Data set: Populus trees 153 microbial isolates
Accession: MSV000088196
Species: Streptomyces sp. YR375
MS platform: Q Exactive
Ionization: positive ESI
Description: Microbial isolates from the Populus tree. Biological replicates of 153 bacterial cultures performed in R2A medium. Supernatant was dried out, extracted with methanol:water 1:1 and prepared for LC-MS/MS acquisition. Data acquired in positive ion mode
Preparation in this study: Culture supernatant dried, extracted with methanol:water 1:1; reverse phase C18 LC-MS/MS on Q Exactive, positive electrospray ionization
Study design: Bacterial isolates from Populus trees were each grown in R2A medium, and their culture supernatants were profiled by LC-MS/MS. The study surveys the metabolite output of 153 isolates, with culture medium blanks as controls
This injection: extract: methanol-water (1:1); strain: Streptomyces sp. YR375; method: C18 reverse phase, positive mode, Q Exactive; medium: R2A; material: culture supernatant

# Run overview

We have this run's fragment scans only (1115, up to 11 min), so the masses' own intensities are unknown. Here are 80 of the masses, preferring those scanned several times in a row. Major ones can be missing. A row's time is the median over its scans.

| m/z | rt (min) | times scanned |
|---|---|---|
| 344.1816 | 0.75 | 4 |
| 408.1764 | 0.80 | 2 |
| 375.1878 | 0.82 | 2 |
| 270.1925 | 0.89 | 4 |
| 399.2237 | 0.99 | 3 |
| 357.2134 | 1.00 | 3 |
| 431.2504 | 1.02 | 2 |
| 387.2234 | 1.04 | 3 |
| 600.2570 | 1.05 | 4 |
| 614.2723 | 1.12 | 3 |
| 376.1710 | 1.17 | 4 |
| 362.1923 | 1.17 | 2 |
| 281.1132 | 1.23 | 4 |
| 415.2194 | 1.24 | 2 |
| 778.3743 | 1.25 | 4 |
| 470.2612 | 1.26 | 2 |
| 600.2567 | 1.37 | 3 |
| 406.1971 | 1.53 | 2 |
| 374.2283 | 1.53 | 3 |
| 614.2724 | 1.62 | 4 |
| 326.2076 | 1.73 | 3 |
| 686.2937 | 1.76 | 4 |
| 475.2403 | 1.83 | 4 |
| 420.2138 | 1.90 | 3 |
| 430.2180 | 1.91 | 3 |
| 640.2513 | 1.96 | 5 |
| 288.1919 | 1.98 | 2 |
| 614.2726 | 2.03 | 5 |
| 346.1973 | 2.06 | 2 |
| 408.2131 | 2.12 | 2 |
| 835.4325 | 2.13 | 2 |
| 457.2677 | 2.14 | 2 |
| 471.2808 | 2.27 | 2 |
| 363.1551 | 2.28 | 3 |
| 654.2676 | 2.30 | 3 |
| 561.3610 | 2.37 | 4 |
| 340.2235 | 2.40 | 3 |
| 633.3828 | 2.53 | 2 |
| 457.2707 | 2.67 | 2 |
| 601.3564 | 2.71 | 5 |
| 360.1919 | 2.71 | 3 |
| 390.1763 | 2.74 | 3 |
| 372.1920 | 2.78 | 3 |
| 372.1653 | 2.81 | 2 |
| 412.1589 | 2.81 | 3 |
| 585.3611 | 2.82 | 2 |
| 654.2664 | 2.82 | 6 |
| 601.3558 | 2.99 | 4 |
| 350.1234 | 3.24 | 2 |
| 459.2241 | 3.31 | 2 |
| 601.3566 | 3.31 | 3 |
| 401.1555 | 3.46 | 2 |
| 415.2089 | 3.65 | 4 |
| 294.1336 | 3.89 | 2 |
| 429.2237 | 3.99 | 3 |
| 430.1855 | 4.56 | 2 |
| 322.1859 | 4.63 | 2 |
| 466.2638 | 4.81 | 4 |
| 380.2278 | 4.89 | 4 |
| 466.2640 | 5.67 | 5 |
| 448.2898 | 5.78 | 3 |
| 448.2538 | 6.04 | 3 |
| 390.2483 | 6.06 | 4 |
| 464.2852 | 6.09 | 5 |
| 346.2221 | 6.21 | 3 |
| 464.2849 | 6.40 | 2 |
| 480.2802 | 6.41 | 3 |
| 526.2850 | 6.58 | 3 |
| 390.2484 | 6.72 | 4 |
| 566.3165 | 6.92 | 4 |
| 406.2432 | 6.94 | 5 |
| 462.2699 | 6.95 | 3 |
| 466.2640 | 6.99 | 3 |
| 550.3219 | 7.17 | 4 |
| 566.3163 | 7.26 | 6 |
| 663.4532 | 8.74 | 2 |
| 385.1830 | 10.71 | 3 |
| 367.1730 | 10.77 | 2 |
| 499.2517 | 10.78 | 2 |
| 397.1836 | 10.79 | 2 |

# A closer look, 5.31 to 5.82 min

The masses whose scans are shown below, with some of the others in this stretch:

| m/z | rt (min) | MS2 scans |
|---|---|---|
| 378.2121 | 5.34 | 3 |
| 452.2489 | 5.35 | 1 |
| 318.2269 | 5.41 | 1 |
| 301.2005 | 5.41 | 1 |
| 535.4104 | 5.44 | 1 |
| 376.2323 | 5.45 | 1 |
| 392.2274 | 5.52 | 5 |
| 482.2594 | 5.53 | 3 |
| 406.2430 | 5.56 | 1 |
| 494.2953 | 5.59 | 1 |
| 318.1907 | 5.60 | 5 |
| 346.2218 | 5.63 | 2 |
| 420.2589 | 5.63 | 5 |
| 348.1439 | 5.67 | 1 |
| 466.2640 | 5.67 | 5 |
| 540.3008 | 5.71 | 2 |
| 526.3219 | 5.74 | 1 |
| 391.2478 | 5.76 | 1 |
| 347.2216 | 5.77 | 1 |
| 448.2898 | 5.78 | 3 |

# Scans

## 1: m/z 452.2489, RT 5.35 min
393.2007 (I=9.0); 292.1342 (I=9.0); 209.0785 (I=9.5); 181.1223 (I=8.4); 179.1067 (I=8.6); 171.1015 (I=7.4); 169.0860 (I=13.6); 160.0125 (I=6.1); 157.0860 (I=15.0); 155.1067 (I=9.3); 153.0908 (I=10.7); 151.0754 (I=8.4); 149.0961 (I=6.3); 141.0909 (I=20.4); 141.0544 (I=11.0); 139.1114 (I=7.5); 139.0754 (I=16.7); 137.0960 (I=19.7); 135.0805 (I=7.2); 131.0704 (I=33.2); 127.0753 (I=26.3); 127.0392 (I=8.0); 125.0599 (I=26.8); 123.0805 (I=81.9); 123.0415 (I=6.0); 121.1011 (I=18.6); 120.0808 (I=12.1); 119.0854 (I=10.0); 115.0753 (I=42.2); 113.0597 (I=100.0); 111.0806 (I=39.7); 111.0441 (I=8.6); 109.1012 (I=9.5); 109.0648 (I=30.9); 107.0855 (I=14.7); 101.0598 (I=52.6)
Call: Ion formula probably C20H38NO10+. Estimated probability 0.55.
Assigned peaks: 101.0598: C5H9O2+; 107.0855: C8H11+; 109.0648: C7H9O+; 109.1012: C8H13+; 111.0441: C6H7O2+; 111.0806: C7H11O+; 113.0597: C6H9O2+; 115.0753: C6H11O2+; 119.0854: C9H11+; 121.1011: C9H13+; 123.0805: C8H11O+; 125.0599: C7H9O2+; 127.0392: C6H7O3+; 127.0753: C7H11O2+; 131.0704: C6H11O3+; 135.0805: C9H11O+; 137.0960: C9H13O+; 139.0754: C8H11O2+; 139.1114: C9H15O+; 141.0544: C7H9O3+; 141.0909: C8H13O2+; 149.0961: C10H13O+; 151.0754: C9H11O2+; 153.0908: C9H13O2+; 155.1067: C9H15O2+; 157.0860: C8H13O3+; 169.0860: C9H13O3+; 171.1015: C9H15O3+; 179.1067: C11H15O2+; 181.1223: C11H17O2+

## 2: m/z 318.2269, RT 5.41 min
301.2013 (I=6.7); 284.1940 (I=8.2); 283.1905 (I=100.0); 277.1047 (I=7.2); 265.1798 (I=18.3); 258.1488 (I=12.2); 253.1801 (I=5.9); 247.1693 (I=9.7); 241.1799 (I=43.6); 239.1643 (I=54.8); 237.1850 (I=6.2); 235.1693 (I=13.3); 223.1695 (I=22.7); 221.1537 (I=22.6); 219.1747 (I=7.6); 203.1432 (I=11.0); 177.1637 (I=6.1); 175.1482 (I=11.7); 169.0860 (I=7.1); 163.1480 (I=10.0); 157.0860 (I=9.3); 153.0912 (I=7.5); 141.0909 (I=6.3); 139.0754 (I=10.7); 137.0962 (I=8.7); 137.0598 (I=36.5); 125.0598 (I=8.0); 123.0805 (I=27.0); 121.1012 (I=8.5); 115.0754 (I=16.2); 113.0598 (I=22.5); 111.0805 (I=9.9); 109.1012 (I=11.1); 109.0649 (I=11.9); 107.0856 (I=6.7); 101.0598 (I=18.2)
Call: Likely formula C16H28O5 ([M+NH4]+, ion C16H32NO5+). Estimated probability 0.98.
Assigned peaks: 101.0598: C5H9O2+; 107.0856: C8H11+; 109.0649: C7H9O+; 109.1012: C8H13+; 111.0805: C7H11O+; 113.0598: C6H9O2+; 115.0754: C6H11O2+; 121.1012: C9H13+; 123.0805: C8H11O+; 125.0598: C7H9O2+; 137.0598: C8H9O2+; 137.0962: C9H13O+; 139.0754: C8H11O2+; 141.0909: C8H13O2+; 153.0912: C9H13O2+; 157.0860: C8H13O3+; 163.1480: C12H19+; 169.0860: C9H13O3+; 175.1482: C13H19+; 177.1637: C13H21+; 203.1432: C14H19O+; 219.1747: C15H23O+; 221.1537: C14H21O2+; 223.1695: C14H23O2+; 235.1693: C15H23O2+; 237.1850: C15H25O2+; 239.1643: C14H23O3+; 241.1799: C14H25O3+ loss of C2H7NO2; 247.1693: C16H23O2+; 253.1801: C15H25O3+; 265.1798: C16H25O3+ loss of 2 H2O + NH3; 283.1905: C16H27O4+ loss of H2O + NH3; 301.2013: C16H29O5+ loss of NH3

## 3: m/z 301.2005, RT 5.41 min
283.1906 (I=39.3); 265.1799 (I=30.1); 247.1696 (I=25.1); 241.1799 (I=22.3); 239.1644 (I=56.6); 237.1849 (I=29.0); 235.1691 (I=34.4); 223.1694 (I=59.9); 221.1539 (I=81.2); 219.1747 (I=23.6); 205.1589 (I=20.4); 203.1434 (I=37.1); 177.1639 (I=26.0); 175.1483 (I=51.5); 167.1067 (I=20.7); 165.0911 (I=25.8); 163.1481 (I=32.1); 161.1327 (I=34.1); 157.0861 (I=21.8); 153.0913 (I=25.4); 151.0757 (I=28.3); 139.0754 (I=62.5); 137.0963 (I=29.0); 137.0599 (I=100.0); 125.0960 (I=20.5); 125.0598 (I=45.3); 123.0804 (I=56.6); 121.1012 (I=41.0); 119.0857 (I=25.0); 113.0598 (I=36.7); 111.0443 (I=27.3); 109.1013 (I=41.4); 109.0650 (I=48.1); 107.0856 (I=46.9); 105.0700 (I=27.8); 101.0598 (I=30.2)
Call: Elutes with scan 2, and the two masses fit one molecule, C16H28O5, as [M+NH4]+ there and [M+H]+ here. That would make the ion C16H29O5+.
Assigned peaks: 101.0598: C5H9O2+; 105.0700: C8H9+; 107.0856: C8H11+; 109.0650: C7H9O+; 109.1013: C8H13+; 111.0443: C6H7O2+; 113.0598: C6H9O2+; 119.0857: C9H11+; 121.1012: C9H13+; 123.0804: C8H11O+; 125.0598: C7H9O2+; 125.0960: C8H13O+; 137.0599: C8H9O2+; 137.0963: C9H13O+; 139.0754: C8H11O2+; 151.0757: C9H11O2+; 153.0913: C9H13O2+; 157.0861: C8H13O3+; 161.1327: C12H17+; 163.1481: C12H19+; 165.0911: C10H13O2+; 167.1067: C10H15O2+; 175.1483: C13H19+; 177.1639: C13H21+; 203.1434: C14H19O+; 205.1589: C14H21O+; 219.1747: C15H23O+; 221.1539: C14H21O2+; 223.1694: C14H23O2+ loss of C2H6O3; 235.1691: C15H23O2+; 237.1849: C15H25O2+ loss of CH2O2 + H2O; 239.1644: C14H23O3+ loss of C2H6O2; 241.1799: C14H25O3+ loss of C2H4O2; 247.1696: C16H23O2+ loss of 3 H2O; 265.1799: C16H25O3+ loss of 2 H2O; 283.1906: C16H27O4+ loss of H2O

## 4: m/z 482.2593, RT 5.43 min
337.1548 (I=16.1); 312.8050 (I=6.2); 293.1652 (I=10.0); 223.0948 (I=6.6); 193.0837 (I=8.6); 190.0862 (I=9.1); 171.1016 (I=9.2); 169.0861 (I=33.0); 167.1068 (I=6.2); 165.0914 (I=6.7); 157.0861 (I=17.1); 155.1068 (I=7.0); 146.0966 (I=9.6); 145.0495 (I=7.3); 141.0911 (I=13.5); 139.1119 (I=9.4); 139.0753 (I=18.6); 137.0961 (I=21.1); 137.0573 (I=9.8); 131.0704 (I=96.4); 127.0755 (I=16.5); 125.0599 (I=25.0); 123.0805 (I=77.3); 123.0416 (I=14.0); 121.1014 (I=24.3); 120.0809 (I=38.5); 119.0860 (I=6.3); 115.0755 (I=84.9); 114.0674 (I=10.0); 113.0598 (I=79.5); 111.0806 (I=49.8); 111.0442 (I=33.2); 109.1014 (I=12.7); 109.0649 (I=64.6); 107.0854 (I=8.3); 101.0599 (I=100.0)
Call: Candidate ion formulas, none certain: C21H40NO11+, score 0.86. The first would be C21H36O11 as [M+NH4]+. If C21H40NO11+: fragment formulas: 190.0862 C11H12NO2+, 171.1016 C9H15O3+, 169.0861 C9H13O3+, 167.1068 C10H15O2+, 165.0914 C10H13O2+, 157.0861 C8H13O3+, 155.1068 C9H15O2+, 145.0495 C6H9O4+, 141.0911 C8H13O2+, 139.1119 C9H15O+, 139.0753 C8H11O2+, 137.0961 C9H13O+, 131.0704 C6H11O3+, 127.0755 C7H11O2+, 125.0599 C7H9O2+, 123.0805 C8H11O+, 121.1014 C9H13+, 119.0860 C9H11+, 115.0755 C6H11O2+, 113.0598 C6H9O2+, 111.0806 C7H11O+, 111.0442 C6H7O2+, 109.1014 C8H13+, 109.0649 C7H9O+, 107.0854 C8H11+, 101.0599 C5H9O2+.

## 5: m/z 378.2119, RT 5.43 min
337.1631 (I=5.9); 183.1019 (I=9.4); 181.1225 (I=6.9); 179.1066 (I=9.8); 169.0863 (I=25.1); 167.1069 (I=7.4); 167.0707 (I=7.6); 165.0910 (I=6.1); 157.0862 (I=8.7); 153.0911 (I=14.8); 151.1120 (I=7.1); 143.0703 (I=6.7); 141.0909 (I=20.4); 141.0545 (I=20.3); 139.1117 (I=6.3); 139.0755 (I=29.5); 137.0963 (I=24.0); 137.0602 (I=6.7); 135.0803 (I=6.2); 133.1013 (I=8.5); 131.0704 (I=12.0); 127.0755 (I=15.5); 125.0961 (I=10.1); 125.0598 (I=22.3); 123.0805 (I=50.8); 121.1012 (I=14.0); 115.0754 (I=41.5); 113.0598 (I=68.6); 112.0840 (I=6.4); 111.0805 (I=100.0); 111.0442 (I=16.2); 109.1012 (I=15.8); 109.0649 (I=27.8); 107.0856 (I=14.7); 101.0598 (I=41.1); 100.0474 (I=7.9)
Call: Ion formula probably C17H32NO8+. Estimated probability 0.58.
Assigned peaks: 101.0598: C5H9O2+; 107.0856: C8H11+; 109.0649: C7H9O+; 109.1012: C8H13+; 111.0442: C6H7O2+; 111.0805: C7H11O+; 113.0598: C6H9O2+; 115.0754: C6H11O2+; 121.1012: C9H13+; 123.0805: C8H11O+; 125.0598: C7H9O2+; 125.0961: C8H13O+; 127.0755: C7H11O2+; 131.0704: C6H11O3+; 133.1013: C10H13+; 135.0803: C9H11O+; 137.0602: C8H9O2+; 137.0963: C9H13O+; 139.0755: C8H11O2+; 139.1117: C9H15O+; 141.0545: C7H9O3+; 141.0909: C8H13O2+; 143.0703: C7H11O3+; 151.1120: C10H15O+; 153.0911: C9H13O2+; 157.0862: C8H13O3+; 165.0910: C10H13O2+; 167.0707: C9H11O3+; 167.1069: C10H15O2+; 169.0863: C9H13O3+; 179.1066: C11H15O2+; 181.1225: C11H17O2+; 183.1019: C10H15O3+

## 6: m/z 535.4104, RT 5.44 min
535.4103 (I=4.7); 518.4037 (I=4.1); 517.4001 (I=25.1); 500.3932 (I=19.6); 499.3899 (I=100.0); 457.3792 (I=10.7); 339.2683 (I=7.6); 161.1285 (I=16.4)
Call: Likely formula C31H54N2O5 ([M+H]+, ion C31H55N2O5+). Estimated probability 0.89. Class: Steroids and steroid derivatives.
Ranked candidates for C31H54N2O5 [M+H]+: CC(=O)N(O)CCCCCNC(=O)CCC(C)C1CCC2C3C(O)CC4CC(O)CCC4(C)C3CCC12C (in silico) (0.06); CC(=O)N(O)CCCCCNC(=O)CCC(C)C1CCC2C3CCC4CC(O)CCC4(C)C3CC(O)C12C (in silico) (0.05); other (0.89)
Assigned peaks: 161.1285: C7H17N2O2+; 457.3792: C29H49N2O2+ loss of C2H6O3; 499.3899: C31H51N2O3+ loss of 2 H2O; 517.4001: C31H53N2O4+ loss of H2O; 535.4103: C31H55N2O5+ precursor

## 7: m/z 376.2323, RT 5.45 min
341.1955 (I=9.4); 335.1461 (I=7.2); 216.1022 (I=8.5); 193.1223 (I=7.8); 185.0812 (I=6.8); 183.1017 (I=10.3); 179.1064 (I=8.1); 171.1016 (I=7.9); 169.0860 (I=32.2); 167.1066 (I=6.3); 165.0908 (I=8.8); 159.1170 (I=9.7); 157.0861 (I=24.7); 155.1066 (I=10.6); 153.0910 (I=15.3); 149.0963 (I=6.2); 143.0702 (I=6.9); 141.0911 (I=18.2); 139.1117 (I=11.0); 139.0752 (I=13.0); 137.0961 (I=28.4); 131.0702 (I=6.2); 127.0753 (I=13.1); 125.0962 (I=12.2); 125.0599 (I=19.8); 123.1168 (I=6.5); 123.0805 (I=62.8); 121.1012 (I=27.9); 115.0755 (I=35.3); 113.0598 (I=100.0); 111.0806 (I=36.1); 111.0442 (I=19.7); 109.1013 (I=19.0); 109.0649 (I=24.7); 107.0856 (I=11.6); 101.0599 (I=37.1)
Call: Likely formula C18H30O7 ([M+NH4]+, ion C18H34NO7+). Estimated probability 0.96.
Assigned peaks: 101.0599: C5H9O2+; 107.0856: C8H11+; 109.0649: C7H9O+; 109.1013: C8H13+; 111.0442: C6H7O2+; 111.0806: C7H11O+; 113.0598: C6H9O2+; 115.0755: C6H11O2+; 121.1012: C9H13+; 123.0805: C8H11O+; 123.1168: C9H15+; 125.0599: C7H9O2+; 125.0962: C8H13O+; 127.0753: C7H11O2+; 131.0702: C6H11O3+; 137.0961: C9H13O+; 139.0752: C8H11O2+; 139.1117: C9H15O+; 141.0911: C8H13O2+; 143.0702: C7H11O3+; 149.0963: C10H13O+; 153.0910: C9H13O2+; 155.1066: C9H15O2+; 157.0861: C8H13O3+; 159.1170: C12H15+; 165.0908: C10H13O2+; 167.1066: C10H15O2+; 169.0860: C9H13O3+; 171.1016: C9H15O3+; 179.1064: C11H15O2+; 183.1017: C10H15O3+; 185.0812: C9H13O4+; 193.1223: C12H17O2+; 341.1955: C18H29O6+ loss of H2O + NH3

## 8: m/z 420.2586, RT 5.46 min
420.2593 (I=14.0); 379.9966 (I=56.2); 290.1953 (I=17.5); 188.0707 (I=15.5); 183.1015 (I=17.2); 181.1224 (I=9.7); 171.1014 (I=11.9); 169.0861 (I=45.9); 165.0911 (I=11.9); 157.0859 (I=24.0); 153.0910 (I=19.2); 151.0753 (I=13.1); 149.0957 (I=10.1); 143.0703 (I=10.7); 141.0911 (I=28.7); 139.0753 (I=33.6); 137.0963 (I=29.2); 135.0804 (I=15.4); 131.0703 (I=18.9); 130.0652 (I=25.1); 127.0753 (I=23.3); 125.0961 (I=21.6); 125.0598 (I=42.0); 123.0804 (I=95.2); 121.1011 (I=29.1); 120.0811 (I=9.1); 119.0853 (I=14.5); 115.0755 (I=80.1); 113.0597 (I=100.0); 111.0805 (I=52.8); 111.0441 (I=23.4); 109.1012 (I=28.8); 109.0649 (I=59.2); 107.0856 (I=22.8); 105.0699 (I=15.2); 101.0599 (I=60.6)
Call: Ion formula probably C20H38NO8+. Estimated probability 0.89.
Assigned peaks: 101.0599: C5H9O2+; 105.0699: C8H9+; 107.0856: C8H11+; 109.0649: C7H9O+; 109.1012: C8H13+; 111.0441: C6H7O2+; 111.0805: C7H11O+; 113.0597: C6H9O2+; 115.0755: C6H11O2+; 119.0853: C9H11+; 121.1011: C9H13+; 123.0804: C8H11O+; 125.0598: C7H9O2+; 125.0961: C8H13O+; 127.0753: C7H11O2+; 131.0703: C6H11O3+; 135.0804: C9H11O+; 137.0963: C9H13O+; 139.0753: C8H11O2+; 141.0911: C8H13O2+; 143.0703: C7H11O3+; 149.0957: C10H13O+; 151.0753: C9H11O2+; 153.0910: C9H13O2+; 157.0859: C8H13O3+; 165.0911: C10H13O2+; 169.0861: C9H13O3+; 171.1014: C9H15O3+; 181.1224: C11H17O2+; 183.1015: C10H15O3+; 188.0707: C11H10NO2+; 290.1953: C14H28NO5+; 420.2593: C20H38NO8+ precursor

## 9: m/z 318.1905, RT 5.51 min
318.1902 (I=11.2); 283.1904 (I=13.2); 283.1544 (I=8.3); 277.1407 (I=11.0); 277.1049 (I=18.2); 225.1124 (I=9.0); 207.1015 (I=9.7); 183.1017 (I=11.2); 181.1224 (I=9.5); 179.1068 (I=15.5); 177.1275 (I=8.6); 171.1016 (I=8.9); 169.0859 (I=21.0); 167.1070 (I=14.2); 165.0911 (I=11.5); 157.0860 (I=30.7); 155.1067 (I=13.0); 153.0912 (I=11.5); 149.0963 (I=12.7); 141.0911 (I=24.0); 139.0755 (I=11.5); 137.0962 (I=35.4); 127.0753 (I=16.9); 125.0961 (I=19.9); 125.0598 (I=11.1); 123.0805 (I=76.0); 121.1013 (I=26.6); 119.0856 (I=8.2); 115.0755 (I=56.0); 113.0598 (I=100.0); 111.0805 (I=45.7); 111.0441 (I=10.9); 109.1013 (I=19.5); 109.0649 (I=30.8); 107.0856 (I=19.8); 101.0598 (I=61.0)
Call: Likely formula C15H24O6 ([M+NH4]+, ion C15H28NO6+). Estimated probability 0.88.
Assigned peaks: 101.0598: C5H9O2+; 107.0856: C8H11+; 109.0649: C7H9O+; 109.1013: C8H13+; 111.0441: C6H7O2+; 111.0805: C7H11O+; 113.0598: C6H9O2+; 115.0755: C6H11O2+; 119.0856: C9H11+; 121.1013: C9H13+; 123.0805: C8H11O+; 125.0598: C7H9O2+; 125.0961: C8H13O+; 127.0753: C7H11O2+; 137.0962: C9H13O+; 139.0755: C8H11O2+; 141.0911: C8H13O2+; 149.0963: C10H13O+; 153.0912: C9H13O2+; 155.1067: C9H15O2+; 157.0860: C8H13O3+; 165.0911: C10H13O2+; 167.1070: C10H15O2+; 169.0859: C9H13O3+; 171.1016: C9H15O3+; 177.1275: C12H17O+; 181.1224: C11H17O2+; 183.1017: C10H15O3+; 207.1015: C12H15O3+; 225.1124: C12H17O4+; 283.1544: C15H23O5+ loss of H2O + NH3; 318.1902: C15H28NO6+ precursor

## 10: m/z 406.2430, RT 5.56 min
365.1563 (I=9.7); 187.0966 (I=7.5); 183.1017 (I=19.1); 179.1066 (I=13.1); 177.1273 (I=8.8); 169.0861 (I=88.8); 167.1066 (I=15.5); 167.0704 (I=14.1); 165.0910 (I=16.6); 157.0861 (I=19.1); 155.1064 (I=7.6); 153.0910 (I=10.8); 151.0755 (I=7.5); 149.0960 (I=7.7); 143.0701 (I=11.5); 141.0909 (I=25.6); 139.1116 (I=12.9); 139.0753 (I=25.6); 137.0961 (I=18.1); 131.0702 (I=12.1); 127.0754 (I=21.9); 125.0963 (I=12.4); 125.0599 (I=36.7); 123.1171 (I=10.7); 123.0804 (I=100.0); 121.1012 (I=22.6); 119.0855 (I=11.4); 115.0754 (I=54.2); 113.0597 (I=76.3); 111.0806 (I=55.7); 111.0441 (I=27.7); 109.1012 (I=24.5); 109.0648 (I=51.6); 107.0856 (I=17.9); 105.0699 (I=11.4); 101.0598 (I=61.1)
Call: Likely formula C19H32O8 ([M+NH4]+, ion C19H36NO8+). Estimated probability 0.90.
Assigned peaks: 101.0598: C5H9O2+; 105.0699: C8H9+; 107.0856: C8H11+; 109.0648: C7H9O+; 109.1012: C8H13+; 111.0441: C6H7O2+; 111.0806: C7H11O+; 113.0597: C6H9O2+; 115.0754: C6H11O2+; 119.0855: C9H11+; 121.1012: C9H13+; 123.0804: C8H11O+; 123.1171: C9H15+; 125.0599: C7H9O2+; 125.0963: C8H13O+; 127.0754: C7H11O2+; 131.0702: C6H11O3+; 137.0961: C9H13O+; 139.0753: C8H11O2+; 139.1116: C9H15O+; 141.0909: C8H13O2+; 143.0701: C7H11O3+; 149.0960: C10H13O+; 151.0755: C9H11O2+; 153.0910: C9H13O2+; 155.1064: C9H15O2+; 157.0861: C8H13O3+; 165.0910: C10H13O2+; 167.0704: C9H11O3+; 167.1066: C10H15O2+; 169.0861: C9H13O3+; 177.1273: C12H17O+; 179.1066: C11H15O2+; 183.1017: C10H15O3+; 187.0966: C9H15O4+

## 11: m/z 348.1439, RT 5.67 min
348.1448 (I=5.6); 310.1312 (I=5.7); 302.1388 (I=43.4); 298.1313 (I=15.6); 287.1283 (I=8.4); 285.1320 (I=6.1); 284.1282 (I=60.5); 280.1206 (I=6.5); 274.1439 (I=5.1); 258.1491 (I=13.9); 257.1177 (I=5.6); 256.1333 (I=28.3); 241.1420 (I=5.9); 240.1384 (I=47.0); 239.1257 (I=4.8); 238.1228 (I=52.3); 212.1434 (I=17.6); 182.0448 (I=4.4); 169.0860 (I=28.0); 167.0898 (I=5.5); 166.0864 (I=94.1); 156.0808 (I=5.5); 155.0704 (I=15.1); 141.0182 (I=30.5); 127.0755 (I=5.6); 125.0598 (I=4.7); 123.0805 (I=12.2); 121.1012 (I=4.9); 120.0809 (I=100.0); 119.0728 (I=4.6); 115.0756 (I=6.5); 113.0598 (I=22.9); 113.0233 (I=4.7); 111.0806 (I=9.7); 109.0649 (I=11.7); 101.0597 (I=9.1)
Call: Likely formula C18H21NO6 ([M+H]+, ion C18H22NO6+). Estimated probability 0.98. Class: Carboxylic acids and derivatives.
Assigned peaks: 101.0597: C5H9O2+; 109.0649: C7H9O+; 111.0806: C7H11O+; 113.0233: C5H5O3+; 113.0598: C6H9O2+; 115.0756: C6H11O2+; 120.0809: C8H10N+; 121.1012: C9H13+; 123.0805: C8H11O+; 125.0598: C7H9O2+; 127.0755: C7H11O2+; 141.0182: C6H5O4+; 155.0704: C8H11O3+; 156.0808: C11H10N+; 166.0864: C9H12NO2+; 169.0860: C9H13O3+; 182.0448: C8H8NO4+; 212.1434: C15H18N+; 238.1228: C16H16NO+; 240.1384: C16H18NO+; 256.1333: C16H18NO2+ loss of C2H4O4; 257.1177: C16H17O3+ loss of C2H5NO3; 258.1491: C16H20NO2+ loss of C2H2O4; 274.1439: C16H20NO3+ loss of C2H2O3; 284.1282: C17H18NO3+ loss of CH2O2 + H2O; 287.1283: C17H19O4+ loss of CH3NO2; 302.1388: C17H20NO4+ loss of CH2O2; 348.1448: C18H22NO6+ precursor

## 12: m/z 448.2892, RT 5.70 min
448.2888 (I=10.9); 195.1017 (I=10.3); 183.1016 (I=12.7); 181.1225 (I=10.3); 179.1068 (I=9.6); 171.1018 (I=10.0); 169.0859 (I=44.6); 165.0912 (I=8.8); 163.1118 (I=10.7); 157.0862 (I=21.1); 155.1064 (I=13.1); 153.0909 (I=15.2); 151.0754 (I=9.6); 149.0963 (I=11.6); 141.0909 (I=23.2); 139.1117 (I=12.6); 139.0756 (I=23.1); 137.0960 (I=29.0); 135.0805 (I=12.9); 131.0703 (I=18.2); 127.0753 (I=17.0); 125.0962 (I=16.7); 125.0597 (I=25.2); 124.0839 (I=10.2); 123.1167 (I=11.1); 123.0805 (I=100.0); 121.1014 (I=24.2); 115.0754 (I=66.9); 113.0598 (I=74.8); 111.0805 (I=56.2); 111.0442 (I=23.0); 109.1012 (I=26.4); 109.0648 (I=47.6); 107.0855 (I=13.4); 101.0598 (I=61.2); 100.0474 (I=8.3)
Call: Likely formula C22H38O8 ([M+NH4]+, ion C22H42NO8+). Estimated probability 0.97.
Assigned peaks: 101.0598: C5H9O2+; 107.0855: C8H11+; 109.0648: C7H9O+; 109.1012: C8H13+; 111.0442: C6H7O2+; 111.0805: C7H11O+; 113.0598: C6H9O2+; 115.0754: C6H11O2+; 121.1014: C9H13+; 123.0805: C8H11O+; 123.1167: C9H15+; 125.0597: C7H9O2+; 125.0962: C8H13O+; 127.0753: C7H11O2+; 131.0703: C6H11O3+; 135.0805: C9H11O+; 137.0960: C9H13O+; 139.0756: C8H11O2+; 139.1117: C9H15O+; 141.0909: C8H13O2+; 149.0963: C10H13O+; 151.0754: C9H11O2+; 153.0909: C9H13O2+; 155.1064: C9H15O2+; 157.0862: C8H13O3+; 163.1118: C11H15O+; 165.0912: C10H13O2+; 169.0859: C9H13O3+; 171.1018: C9H15O3+; 179.1068: C11H15O2+; 181.1225: C11H17O2+; 183.1016: C10H15O3+; 195.1017: C11H15O3+; 448.2888: C22H42NO8+ precursor

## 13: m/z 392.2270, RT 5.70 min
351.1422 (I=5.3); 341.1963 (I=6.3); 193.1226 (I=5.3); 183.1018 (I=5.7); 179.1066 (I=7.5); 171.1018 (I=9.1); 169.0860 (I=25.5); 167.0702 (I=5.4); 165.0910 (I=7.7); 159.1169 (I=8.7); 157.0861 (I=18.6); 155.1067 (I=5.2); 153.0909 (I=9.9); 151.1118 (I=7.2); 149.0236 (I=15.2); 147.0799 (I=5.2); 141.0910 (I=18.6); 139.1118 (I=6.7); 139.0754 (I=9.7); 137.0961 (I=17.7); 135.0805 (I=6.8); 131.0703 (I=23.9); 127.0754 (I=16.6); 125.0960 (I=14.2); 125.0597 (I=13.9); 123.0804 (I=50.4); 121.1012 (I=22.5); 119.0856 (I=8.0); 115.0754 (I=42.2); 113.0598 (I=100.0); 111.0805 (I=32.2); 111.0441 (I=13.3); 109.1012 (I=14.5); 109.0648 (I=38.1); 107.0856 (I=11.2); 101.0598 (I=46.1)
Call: Likely formula C18H30O8 ([M+NH4]+, ion C18H34NO8+). Estimated probability 0.90.
Assigned peaks: 101.0598: C5H9O2+; 107.0856: C8H11+; 109.0648: C7H9O+; 109.1012: C8H13+; 111.0441: C6H7O2+; 111.0805: C7H11O+; 113.0598: C6H9O2+; 115.0754: C6H11O2+; 119.0856: C9H11+; 121.1012: C9H13+; 123.0804: C8H11O+; 125.0597: C7H9O2+; 125.0960: C8H13O+; 127.0754: C7H11O2+; 131.0703: C6H11O3+; 135.0805: C9H11O+; 137.0961: C9H13O+; 139.0754: C8H11O2+; 139.1118: C9H15O+; 141.0910: C8H13O2+; 147.0799: C10H11O+; 149.0236: C8H5O3+; 151.1118: C10H15O+; 153.0909: C9H13O2+; 155.1067: C9H15O2+; 157.0861: C8H13O3+; 159.1169: C12H15+; 165.0910: C10H13O2+; 167.0702: C9H11O3+; 169.0860: C9H13O3+; 171.1018: C9H15O3+; 179.1066: C11H15O2+; 183.1018: C10H15O3+; 193.1226: C12H17O2+

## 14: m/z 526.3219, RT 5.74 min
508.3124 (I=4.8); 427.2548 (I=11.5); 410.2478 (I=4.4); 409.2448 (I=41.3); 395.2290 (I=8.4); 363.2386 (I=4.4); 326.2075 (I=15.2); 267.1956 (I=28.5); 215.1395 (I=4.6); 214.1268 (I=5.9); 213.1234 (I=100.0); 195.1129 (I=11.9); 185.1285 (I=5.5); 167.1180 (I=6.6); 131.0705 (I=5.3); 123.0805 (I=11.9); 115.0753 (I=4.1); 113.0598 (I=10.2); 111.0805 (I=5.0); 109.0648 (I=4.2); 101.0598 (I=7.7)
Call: By mass alone: 167.1180 C9H15N2O+, 131.0705 C6H11O3+, 123.0805 C8H11O+, 113.0598 C6H9O2+, 101.0598 C5H9O2+.

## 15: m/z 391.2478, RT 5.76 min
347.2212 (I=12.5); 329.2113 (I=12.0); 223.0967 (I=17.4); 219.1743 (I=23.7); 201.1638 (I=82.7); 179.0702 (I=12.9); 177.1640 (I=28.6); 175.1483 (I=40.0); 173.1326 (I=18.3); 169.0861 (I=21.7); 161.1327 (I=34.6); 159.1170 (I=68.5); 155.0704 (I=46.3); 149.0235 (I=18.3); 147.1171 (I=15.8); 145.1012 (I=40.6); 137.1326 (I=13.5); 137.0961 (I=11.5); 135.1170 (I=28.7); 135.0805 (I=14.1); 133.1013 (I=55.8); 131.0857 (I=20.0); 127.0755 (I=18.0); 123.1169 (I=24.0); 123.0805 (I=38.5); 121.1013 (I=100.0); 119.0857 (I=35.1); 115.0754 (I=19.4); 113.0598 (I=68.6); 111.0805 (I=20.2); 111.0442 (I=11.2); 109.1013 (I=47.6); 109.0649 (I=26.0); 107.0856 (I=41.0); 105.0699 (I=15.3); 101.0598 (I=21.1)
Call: Candidate ion formulas, none certain: C23H35O5+, score 0.89. If C23H35O5+: fragments: 347.2212 C21H31O4+, 329.2113 C21H29O3+, 223.0967 C12H15O4+, 219.1743 C15H23O+, 201.1638 C15H21+, 179.0702 C10H11O3+, 177.1640 C13H21+, 175.1483 C13H19+, 173.1326 C13H17+, 169.0861 C9H13O3+, 161.1327 C12H17+, 159.1170 C12H15+, 155.0704 C8H11O3+, 149.0235 C8H5O3+, 147.1171 C11H15+, 145.1012 C11H13+, 137.1326 C10H17+, 137.0961 C9H13O+, 135.1170 C10H15+, 135.0805 C9H11O+, 133.1013 C10H13+, 131.0857 C10H11+, 127.0755 C7H11O2+, 123.1169 C9H15+, 123.0805 C8H11O+, 121.1013 C9H13+, 119.0857 C9H11+, 115.0754 C6H11O2+, 113.0598 C6H9O2+, 111.0805 C7H11O+, 111.0442 C6H7O2+, 109.1013 C8H13+, 109.0649 C7H9O+, 107.0856 C8H11+, 105.0699 C8H9+, 101.0598 C5H9O2+.

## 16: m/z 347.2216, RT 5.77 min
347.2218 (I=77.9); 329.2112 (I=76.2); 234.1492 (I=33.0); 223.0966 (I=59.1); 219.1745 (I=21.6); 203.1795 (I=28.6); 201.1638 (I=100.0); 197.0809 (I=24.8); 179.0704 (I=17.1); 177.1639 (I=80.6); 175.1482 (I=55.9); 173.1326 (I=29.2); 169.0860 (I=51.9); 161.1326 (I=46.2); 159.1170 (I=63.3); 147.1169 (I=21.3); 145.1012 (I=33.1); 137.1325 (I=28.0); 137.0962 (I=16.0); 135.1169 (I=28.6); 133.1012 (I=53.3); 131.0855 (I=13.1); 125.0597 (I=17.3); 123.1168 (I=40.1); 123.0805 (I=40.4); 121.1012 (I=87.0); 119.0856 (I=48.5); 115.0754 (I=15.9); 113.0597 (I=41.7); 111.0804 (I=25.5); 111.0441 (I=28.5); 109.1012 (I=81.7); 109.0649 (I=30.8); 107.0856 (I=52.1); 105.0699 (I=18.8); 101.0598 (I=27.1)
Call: The ion is C21H31O4+. Estimated probability 0.99.
Assigned peaks: 101.0598: C5H9O2+; 105.0699: C8H9+; 107.0856: C8H11+; 109.0649: C7H9O+; 109.1012: C8H13+; 111.0441: C6H7O2+; 111.0804: C7H11O+; 113.0597: C6H9O2+; 115.0754: C6H11O2+; 119.0856: C9H11+; 121.1012: C9H13+; 123.0805: C8H11O+; 123.1168: C9H15+; 125.0597: C7H9O2+; 131.0855: C10H11+; 133.1012: C10H13+; 135.1169: C10H15+; 137.0962: C9H13O+; 137.1325: C10H17+; 145.1012: C11H13+; 147.1169: C11H15+; 159.1170: C12H15+; 161.1326: C12H17+; 169.0860: C9H13O3+; 173.1326: C13H17+; 175.1482: C13H19+; 177.1639: C13H21+; 179.0704: C10H11O3+; 197.0809: C10H13O4+; 201.1638: C15H21+; 203.1795: C15H23+; 219.1745: C15H23O+; 223.0966: C12H15O4+; 329.2112: C21H29O3+ loss of H2O; 347.2218: C21H31O4+ precursor

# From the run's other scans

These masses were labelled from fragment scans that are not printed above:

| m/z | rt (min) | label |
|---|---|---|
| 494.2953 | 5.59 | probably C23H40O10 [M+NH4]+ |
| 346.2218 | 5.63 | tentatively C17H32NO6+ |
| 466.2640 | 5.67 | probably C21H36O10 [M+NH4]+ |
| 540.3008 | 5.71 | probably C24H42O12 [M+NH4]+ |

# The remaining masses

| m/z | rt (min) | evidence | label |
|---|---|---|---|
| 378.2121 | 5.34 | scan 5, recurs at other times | tentatively C17H32NO8+ (perhaps background, or a peak's tail) |
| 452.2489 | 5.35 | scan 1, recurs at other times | tentatively C20H38NO10+ (perhaps background, or a peak's tail) |
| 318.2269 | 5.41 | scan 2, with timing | probably [M+NH4]+ of the molecule that gives 301.2005 (C16H28O5) |
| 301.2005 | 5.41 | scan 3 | probably C16H28O5 [M+H]+ |
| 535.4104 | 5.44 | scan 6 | probably C31H54N2O5 [M+H]+ |
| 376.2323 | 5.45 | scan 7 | probably C18H30O7 [M+NH4]+ |
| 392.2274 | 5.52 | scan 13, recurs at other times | probably C18H30O8 [M+NH4]+ (perhaps background, or a peak's tail) |
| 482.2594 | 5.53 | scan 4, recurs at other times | no label (perhaps background, or a peak's tail) |
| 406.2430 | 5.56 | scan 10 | probably C19H32O8 [M+NH4]+ |
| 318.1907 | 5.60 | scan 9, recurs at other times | probably C15H24O6 [M+NH4]+ (perhaps background, or a peak's tail) |
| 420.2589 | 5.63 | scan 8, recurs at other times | tentatively C20H38NO8+ (perhaps background, or a peak's tail) |
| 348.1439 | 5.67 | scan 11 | probably C18H21NO6 [M+H]+ |
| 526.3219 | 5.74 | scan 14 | no label |
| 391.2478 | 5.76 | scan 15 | no label |
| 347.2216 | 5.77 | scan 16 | C21H31O4+ |
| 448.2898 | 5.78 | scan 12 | probably C22H38O8 [M+NH4]+ |

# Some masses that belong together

- At 5.41 min, 2 masses probably come from one molecule, C16H28O5: 301.2005 [M+H]+ and 318.2269 [M+NH4]+.